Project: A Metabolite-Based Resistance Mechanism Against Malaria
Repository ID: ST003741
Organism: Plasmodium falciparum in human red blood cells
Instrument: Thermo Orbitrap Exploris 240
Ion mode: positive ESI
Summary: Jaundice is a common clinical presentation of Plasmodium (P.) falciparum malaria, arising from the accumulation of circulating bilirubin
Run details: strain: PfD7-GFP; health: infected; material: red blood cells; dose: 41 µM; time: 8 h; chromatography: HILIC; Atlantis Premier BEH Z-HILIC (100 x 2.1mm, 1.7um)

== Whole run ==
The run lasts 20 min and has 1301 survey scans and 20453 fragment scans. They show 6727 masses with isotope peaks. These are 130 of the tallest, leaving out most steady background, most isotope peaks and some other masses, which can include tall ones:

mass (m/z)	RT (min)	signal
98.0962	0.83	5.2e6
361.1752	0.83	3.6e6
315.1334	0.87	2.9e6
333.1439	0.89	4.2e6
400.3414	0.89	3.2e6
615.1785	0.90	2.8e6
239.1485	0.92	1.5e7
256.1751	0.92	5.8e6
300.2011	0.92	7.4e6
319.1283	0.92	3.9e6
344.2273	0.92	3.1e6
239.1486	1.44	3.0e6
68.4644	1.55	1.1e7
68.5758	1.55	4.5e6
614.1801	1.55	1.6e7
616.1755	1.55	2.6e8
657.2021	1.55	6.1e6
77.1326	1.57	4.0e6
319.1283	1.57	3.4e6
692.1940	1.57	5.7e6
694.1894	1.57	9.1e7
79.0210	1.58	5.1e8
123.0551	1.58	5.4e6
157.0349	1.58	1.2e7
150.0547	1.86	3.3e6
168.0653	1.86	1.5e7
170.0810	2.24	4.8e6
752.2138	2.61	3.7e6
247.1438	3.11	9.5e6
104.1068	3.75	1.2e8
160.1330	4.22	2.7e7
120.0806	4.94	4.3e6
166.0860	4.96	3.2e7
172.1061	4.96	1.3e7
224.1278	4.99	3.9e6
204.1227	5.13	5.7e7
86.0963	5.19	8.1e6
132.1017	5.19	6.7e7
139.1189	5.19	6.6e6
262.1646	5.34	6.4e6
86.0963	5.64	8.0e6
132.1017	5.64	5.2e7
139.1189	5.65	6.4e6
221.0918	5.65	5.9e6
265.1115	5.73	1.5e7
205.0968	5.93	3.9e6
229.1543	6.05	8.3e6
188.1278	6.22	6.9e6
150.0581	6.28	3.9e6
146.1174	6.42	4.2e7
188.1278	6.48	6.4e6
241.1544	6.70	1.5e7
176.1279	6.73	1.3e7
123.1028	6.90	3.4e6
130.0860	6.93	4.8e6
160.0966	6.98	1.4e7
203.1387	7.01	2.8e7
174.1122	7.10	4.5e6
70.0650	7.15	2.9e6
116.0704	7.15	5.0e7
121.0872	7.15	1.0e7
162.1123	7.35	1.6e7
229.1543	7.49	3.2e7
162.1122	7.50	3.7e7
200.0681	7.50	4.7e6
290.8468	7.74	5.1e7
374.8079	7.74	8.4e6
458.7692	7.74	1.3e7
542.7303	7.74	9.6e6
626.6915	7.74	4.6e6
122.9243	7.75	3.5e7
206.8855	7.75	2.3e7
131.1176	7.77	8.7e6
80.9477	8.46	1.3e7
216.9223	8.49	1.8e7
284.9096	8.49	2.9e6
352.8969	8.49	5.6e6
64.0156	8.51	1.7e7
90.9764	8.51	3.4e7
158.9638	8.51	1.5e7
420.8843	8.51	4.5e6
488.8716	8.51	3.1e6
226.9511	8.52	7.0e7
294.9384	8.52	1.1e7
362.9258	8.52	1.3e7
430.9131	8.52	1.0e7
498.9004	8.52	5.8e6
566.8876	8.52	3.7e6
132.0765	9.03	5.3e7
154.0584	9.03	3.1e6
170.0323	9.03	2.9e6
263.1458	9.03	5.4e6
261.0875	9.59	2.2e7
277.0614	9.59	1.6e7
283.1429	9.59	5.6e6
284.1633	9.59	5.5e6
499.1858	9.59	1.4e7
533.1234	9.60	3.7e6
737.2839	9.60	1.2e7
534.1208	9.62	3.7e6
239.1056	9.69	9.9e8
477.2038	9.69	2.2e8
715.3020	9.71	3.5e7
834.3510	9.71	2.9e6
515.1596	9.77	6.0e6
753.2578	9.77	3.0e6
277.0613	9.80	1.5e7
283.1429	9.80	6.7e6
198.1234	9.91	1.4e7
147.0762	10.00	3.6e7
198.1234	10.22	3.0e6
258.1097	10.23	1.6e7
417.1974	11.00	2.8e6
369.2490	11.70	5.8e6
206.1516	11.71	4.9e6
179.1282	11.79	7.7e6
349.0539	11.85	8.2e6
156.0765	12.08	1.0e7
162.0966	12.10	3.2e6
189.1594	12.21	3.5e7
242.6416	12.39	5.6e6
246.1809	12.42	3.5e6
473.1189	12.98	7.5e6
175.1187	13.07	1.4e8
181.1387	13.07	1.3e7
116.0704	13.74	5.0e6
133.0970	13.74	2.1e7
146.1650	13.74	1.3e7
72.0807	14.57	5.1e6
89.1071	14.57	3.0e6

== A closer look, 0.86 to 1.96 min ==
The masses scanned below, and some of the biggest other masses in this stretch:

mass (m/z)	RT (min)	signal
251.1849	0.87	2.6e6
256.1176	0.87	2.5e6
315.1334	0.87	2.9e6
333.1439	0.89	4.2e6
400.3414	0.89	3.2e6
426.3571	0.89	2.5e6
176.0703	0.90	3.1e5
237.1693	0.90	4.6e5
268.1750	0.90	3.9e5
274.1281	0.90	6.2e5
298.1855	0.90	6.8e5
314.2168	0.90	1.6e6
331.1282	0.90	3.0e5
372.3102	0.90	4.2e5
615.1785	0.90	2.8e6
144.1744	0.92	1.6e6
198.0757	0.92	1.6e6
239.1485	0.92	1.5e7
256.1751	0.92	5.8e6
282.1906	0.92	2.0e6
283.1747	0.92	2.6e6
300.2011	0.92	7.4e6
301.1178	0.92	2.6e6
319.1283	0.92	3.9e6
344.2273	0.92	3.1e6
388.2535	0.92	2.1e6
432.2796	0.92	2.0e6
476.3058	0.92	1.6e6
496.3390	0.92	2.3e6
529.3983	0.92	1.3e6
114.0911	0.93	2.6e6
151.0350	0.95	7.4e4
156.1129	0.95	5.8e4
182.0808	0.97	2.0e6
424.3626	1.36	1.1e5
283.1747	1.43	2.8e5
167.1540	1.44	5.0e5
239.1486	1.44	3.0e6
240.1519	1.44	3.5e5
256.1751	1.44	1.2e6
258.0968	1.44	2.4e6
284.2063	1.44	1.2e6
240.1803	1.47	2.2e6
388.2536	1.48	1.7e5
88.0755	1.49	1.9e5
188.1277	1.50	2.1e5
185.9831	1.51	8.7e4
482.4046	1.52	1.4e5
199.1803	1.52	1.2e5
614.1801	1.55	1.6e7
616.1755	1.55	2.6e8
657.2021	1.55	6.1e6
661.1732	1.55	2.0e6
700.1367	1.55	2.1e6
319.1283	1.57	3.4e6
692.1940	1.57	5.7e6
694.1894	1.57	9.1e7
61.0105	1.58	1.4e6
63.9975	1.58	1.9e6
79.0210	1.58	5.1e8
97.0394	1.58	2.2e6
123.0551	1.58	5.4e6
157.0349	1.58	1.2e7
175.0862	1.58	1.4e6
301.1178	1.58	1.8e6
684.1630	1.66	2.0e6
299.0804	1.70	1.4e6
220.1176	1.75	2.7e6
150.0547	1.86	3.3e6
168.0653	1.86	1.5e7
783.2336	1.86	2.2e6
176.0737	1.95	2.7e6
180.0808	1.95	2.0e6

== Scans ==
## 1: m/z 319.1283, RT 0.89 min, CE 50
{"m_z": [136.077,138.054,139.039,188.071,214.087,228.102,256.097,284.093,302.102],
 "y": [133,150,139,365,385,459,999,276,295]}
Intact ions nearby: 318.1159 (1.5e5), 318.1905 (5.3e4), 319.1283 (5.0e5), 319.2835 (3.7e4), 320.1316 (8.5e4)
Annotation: Ion formula C16H19N2O5+; adduct and structure open. Confidence 1.00.

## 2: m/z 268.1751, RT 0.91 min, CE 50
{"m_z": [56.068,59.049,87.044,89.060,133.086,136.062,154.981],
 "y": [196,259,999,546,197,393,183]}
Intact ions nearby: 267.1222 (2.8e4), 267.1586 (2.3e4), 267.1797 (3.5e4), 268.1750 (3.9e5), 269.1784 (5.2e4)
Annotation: Peaks explained: 89.060 C4H9O2+, 87.044 C4H7O2+, 59.049 C3H7O+. Likely formula C11H22O6 ([M+NH4]+, ion C11H26NO6+). Confidence 0.95.
Chance of each structure for C11H22O6 [M+NH4]+:
COCCOCCOCCOCCOCC=O, p=0.33
methyl 3-[2-[2-(2-methoxyethoxy)ethoxy]ethoxy]propanoate, COCCOCCOCCOCCC(=O)OC, p=0.06
none of these, p=0.61

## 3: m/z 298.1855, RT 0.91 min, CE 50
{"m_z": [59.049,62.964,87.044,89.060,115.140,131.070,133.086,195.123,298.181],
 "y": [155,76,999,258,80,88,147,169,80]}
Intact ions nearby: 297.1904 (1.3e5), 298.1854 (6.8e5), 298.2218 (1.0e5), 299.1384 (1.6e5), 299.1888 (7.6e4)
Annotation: Likely formula C12H24O7 ([M+NH4]+, ion C12H28NO7+). Confidence 0.93.
Chance of each structure for C12H24O7 [M+NH4]+:
O=CCOCCOCCOCCOCCOCCO, p=0.18
1,4,7,10,13,16-hexaoxacyclooctadecan-2-ol, OC1COCCOCCOCCOCCOCCO1, p=0.06
none of these, p=0.76

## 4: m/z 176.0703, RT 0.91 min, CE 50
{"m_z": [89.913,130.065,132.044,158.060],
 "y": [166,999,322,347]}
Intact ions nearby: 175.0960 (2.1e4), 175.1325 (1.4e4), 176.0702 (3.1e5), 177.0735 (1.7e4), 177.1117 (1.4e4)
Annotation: Assigned ions: 158.060 C10H8NO+, 132.044 C8H6NO+, 130.065 C9H8N+. Likely formula C10H9NO2 ([M+H]+, ion C10H10NO2+). Confidence 0.94.
Chance of each structure for C10H9NO2 [M+H]+:
Indole-3-acetic acid, O=C(O)Cc1c[nH]c2ccccc12, p=0.34
none of these, p=0.66

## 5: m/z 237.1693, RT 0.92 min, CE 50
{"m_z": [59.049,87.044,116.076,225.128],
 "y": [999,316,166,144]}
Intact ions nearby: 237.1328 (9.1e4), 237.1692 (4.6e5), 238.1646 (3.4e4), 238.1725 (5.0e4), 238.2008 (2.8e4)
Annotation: Ion formula C11H25O5+; adduct and structure open. Confidence 0.96.

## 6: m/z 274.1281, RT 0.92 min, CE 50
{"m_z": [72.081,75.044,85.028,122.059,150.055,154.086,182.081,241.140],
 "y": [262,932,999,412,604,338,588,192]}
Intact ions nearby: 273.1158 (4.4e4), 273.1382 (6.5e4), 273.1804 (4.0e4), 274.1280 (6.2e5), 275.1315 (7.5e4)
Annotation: Fragment formulas: 85.028 C4H5O2+, 75.044 C3H7O2+. Tentative composition C12H20NO6+. Confidence 0.80.

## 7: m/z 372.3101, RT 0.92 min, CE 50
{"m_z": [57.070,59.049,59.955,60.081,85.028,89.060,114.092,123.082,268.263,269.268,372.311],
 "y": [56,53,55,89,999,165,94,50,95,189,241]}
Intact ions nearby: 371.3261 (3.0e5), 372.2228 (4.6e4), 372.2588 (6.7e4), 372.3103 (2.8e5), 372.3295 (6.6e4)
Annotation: Ion formula C21H42NO4+; adduct and structure open. Confidence 0.99. Likely class: Fatty Acyls.

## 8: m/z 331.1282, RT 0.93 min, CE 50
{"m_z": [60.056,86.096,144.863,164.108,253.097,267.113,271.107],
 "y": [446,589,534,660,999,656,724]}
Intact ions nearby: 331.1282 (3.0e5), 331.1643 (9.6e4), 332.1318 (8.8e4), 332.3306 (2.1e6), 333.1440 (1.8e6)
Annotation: Ion formula C17H19N2O5+; adduct and structure open. Possibly formed in the source. Confidence 0.95.

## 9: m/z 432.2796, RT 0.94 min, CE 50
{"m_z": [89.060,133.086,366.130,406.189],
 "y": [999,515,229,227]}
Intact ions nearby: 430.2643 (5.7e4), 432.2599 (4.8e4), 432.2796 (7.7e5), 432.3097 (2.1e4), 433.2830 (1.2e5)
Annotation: Assigned ions: 133.086 C6H13O3+, 89.060 C4H9O2+. Ion formula C18H42NO10+; adduct and structure open. Confidence 0.93.

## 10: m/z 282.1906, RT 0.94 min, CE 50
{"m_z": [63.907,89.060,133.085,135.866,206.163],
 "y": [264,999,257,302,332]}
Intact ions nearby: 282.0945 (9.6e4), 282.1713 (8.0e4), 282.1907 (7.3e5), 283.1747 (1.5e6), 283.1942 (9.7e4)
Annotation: Ion formula C12H28NO6+; adduct and structure open. Confidence 0.97.

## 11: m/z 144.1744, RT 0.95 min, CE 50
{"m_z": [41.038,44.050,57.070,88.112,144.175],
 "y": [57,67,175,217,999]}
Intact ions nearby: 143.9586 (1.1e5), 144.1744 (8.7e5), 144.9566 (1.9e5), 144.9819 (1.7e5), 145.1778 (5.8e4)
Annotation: Ion formula C9H22N+; adduct and structure open. Confidence 0.99. Likely class: Organonitrogen compounds.
Chance of each structure for C9H21N [M+H]+:
N-butyl-N-methylbutan-1-amine, CCCCN(C)CCCC, p=0.15
none of these, p=0.85

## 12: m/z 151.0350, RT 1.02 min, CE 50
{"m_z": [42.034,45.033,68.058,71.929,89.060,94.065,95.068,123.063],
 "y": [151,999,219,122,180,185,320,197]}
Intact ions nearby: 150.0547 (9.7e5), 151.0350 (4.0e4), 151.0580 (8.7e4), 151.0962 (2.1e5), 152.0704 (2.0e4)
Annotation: No formula scored well. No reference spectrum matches. The spectrum may be mixed.

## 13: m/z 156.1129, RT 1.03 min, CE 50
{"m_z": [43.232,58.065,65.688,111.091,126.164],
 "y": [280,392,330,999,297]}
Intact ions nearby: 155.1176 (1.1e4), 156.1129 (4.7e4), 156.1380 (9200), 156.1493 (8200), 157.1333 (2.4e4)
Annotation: Losses from the precursor: CH3NO to 111.091. Fragments: 111.091 C6H11N2+, 58.065 C3H8N+. Likely formula C7H13N3O ([M+H]+, ion C7H14N3O+). Confidence 0.85. Likely class: Carboxylic acids and derivatives.

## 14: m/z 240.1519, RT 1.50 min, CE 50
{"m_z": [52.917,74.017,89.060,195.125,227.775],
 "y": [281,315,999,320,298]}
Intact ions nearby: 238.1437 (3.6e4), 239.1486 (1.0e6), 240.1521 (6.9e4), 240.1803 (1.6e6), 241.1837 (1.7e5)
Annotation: Ion formula C10H23O6+; adduct and structure open. What was isolated is the M+1 isotope of that ion. The spectrum may be mixed.

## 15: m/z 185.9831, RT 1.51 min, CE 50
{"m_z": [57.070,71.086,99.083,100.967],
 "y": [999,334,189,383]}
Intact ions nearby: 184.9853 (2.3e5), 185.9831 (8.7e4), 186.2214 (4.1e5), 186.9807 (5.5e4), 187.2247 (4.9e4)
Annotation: Likely inorganic or metal-containing ion. A better scan would help confirm this. Confidence 0.78. The spectrum may be mixed.

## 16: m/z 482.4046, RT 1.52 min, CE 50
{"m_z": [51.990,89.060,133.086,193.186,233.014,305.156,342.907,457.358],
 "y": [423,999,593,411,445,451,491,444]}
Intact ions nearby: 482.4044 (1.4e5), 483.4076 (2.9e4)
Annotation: Tentative composition C25H56NO7+. A better scan would help confirm this. Much of the strong signal is not assigned to this ion.

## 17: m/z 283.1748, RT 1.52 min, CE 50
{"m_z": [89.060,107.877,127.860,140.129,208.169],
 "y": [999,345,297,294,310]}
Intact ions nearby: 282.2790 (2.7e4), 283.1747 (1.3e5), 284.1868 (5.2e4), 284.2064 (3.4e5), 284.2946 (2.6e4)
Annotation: Tentative composition C12H27O7+.

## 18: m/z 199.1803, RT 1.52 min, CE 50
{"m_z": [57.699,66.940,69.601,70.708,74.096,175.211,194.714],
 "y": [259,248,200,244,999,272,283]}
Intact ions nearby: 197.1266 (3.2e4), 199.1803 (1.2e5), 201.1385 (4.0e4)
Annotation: Likely formula C11H22N2O ([M+H]+, ion C11H23N2O+). Much of the strong signal is not assigned to this ion.

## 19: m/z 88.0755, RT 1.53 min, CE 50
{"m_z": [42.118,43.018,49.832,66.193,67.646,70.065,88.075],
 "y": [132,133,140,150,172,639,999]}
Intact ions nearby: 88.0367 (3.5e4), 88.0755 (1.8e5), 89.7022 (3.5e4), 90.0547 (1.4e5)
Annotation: Losses from the precursor: H2O to 70.065, C2H7N to 43.018. Likely formula C4H9NO ([M+H]+, ion C4H10NO+). Confidence 0.88.
Chance of each structure for C4H9NO [M+H]+:
Dimethylacetamide, CC(=O)N(C)C, p=0.24
3-aminobutan-2-one, CC(=O)C(C)N, p=0.07
pyrrolidin-3-ol, OC1CCNC1, p=0.04
2-(1-Aziridinyl)ethanol, OCCN1CC1, p=0.03
none of these, p=0.62

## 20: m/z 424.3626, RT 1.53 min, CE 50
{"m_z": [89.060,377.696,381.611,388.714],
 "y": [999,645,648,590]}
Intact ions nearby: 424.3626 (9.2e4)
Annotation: Tentative composition C22H50NO6+. A better scan would help confirm this. Much of the strong signal is not assigned to this ion.

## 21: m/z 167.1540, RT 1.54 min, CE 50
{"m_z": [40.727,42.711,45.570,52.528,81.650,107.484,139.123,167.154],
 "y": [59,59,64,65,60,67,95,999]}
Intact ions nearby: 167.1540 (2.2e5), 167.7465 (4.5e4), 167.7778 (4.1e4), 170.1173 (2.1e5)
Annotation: Losses from the precursor: C2H4 to 139.123. Tentative composition C10H19N2+. A better scan would help confirm this.

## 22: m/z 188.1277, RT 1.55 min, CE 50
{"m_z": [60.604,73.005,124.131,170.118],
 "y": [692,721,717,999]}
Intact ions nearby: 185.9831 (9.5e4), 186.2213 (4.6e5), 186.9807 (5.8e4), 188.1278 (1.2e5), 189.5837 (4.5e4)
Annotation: Losses from the precursor: H2O to 170.118. Likely formula C9H17NO3 ([M+H]+, ion C9H18NO3+). Much of the strong signal is not assigned to this ion.

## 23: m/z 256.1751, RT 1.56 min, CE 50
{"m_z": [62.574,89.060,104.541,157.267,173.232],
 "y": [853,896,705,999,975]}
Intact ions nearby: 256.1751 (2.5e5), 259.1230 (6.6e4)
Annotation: Ion formula C10H26NO6+; adduct and structure open. Another ion of the same compound would help confirm this. Much of the strong signal is not assigned to this ion.

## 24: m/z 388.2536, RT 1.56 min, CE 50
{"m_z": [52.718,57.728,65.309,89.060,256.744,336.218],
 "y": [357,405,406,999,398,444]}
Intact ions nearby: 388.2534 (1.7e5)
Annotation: Likely Octaethylene glycol, OCCOCCOCCOCCOCCOCCOCCOCCO (C16H34O9, [M+NH4]+). Much of the strong signal is not assigned to this ion.

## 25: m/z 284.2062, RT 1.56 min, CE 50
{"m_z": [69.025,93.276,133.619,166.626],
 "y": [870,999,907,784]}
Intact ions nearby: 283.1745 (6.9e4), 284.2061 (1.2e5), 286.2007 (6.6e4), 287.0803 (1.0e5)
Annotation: Tentative composition C12H30NO6+. A better scan would help confirm this. Much of the strong signal is not assigned to this ion.

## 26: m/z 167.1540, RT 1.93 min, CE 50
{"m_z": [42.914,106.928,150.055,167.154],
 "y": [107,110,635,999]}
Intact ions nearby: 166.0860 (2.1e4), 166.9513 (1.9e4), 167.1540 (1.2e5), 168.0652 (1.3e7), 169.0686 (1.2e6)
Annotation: Tentative composition C10H19N2+.

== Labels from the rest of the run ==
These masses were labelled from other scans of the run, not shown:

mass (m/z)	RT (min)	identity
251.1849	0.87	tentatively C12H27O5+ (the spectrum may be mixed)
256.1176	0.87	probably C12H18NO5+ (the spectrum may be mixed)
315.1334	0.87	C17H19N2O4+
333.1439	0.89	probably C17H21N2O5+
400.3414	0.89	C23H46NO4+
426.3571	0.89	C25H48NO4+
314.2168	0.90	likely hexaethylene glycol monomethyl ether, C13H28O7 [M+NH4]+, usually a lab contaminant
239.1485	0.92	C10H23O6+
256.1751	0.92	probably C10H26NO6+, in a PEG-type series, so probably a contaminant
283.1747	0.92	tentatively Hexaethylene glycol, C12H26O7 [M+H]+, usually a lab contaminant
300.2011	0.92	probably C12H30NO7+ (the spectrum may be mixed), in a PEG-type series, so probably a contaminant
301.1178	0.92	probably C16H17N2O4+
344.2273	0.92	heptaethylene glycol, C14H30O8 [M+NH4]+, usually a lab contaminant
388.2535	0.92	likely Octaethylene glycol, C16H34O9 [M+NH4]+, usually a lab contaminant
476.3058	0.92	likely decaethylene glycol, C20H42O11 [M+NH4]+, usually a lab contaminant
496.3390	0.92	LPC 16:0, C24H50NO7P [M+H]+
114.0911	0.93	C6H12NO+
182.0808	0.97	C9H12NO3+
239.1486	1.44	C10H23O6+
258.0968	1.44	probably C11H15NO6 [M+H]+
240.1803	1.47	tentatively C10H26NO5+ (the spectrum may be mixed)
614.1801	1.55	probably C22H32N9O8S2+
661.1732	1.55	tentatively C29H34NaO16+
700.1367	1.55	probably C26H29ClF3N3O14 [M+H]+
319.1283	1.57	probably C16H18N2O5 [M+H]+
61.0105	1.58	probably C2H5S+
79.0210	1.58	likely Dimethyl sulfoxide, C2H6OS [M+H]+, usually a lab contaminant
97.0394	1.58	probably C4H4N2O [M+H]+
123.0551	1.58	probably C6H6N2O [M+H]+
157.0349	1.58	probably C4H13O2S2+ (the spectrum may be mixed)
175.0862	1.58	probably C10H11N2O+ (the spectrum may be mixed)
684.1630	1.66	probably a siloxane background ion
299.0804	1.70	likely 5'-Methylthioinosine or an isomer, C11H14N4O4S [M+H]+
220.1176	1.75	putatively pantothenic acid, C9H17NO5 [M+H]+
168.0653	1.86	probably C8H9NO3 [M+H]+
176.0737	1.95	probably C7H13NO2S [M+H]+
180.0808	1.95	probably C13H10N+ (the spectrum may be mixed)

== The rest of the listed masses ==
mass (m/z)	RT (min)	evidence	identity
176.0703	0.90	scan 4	probably C10H9NO2 [M+H]+
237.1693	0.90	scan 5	C11H25O5+
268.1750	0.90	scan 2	probably C11H22O6 [M+NH4]+
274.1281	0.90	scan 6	tentatively C12H20NO6+
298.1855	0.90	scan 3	probably C12H24O7 [M+NH4]+
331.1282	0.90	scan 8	probably C17H19N2O5+
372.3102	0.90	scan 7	C21H42NO4+
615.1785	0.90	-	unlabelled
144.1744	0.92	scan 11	C9H22N+
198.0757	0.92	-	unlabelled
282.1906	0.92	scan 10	C12H28NO6+
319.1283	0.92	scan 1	C16H19N2O5+
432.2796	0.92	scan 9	C18H42NO10+, in a PEG-type series, so probably a contaminant
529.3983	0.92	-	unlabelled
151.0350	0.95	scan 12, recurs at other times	unlabelled (perhaps background, or a peak's tail)
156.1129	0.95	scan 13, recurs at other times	probably C7H13N3O [M+H]+ (perhaps background, or a peak's tail)
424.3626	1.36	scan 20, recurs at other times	tentatively C22H50NO6+ (the spectrum may be mixed) (perhaps background, or a peak's tail)
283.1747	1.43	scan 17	tentatively C12H27O7+
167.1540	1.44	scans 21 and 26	tentatively C10H19N2+
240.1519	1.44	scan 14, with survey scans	probably an isotope peak of 239.1486
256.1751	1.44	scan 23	probably C10H26NO6+ (the spectrum may be mixed), in a PEG-type series, so probably a contaminant
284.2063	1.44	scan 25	tentatively C12H30NO6+ (the spectrum may be mixed)
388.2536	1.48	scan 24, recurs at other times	likely Octaethylene glycol, C16H34O9 [M+NH4]+ (the spectrum may be mixed), usually a lab contaminant (perhaps background, or a peak's tail)
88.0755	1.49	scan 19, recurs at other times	probably C4H9NO [M+H]+ (perhaps background, or a peak's tail)
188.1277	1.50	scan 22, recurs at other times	probably C9H17NO3 [M+H]+ (the spectrum may be mixed) (perhaps background, or a peak's tail)
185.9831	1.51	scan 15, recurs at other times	probably an inorganic or metal-containing ion (perhaps background, or a peak's tail)
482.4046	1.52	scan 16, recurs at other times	tentatively C25H56NO7+ (the spectrum may be mixed) (perhaps background, or a peak's tail)
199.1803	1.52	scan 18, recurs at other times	probably C11H22N2O [M+H]+ (the spectrum may be mixed) (perhaps background, or a peak's tail)
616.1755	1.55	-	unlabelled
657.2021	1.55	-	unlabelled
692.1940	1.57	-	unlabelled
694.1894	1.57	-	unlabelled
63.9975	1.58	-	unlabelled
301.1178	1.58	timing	probably [M+H-H2O]+ of the molecule that gives 319.1283 (C16H18N2O5)
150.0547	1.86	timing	probably [M+H-H2O]+ of the molecule that gives 168.0653 (C8H9NO3)
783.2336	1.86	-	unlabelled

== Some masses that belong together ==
- At 1.57 min, 2 masses probably come from one molecule, C16H18N2O5: 319.1283 [M+H]+ and 301.1178 [M+H-H2O]+.
- At 1.86 min, 2 masses probably come from one molecule, C8H9NO3: 168.0653 [M+H]+ and 150.0547 [M+H-H2O]+.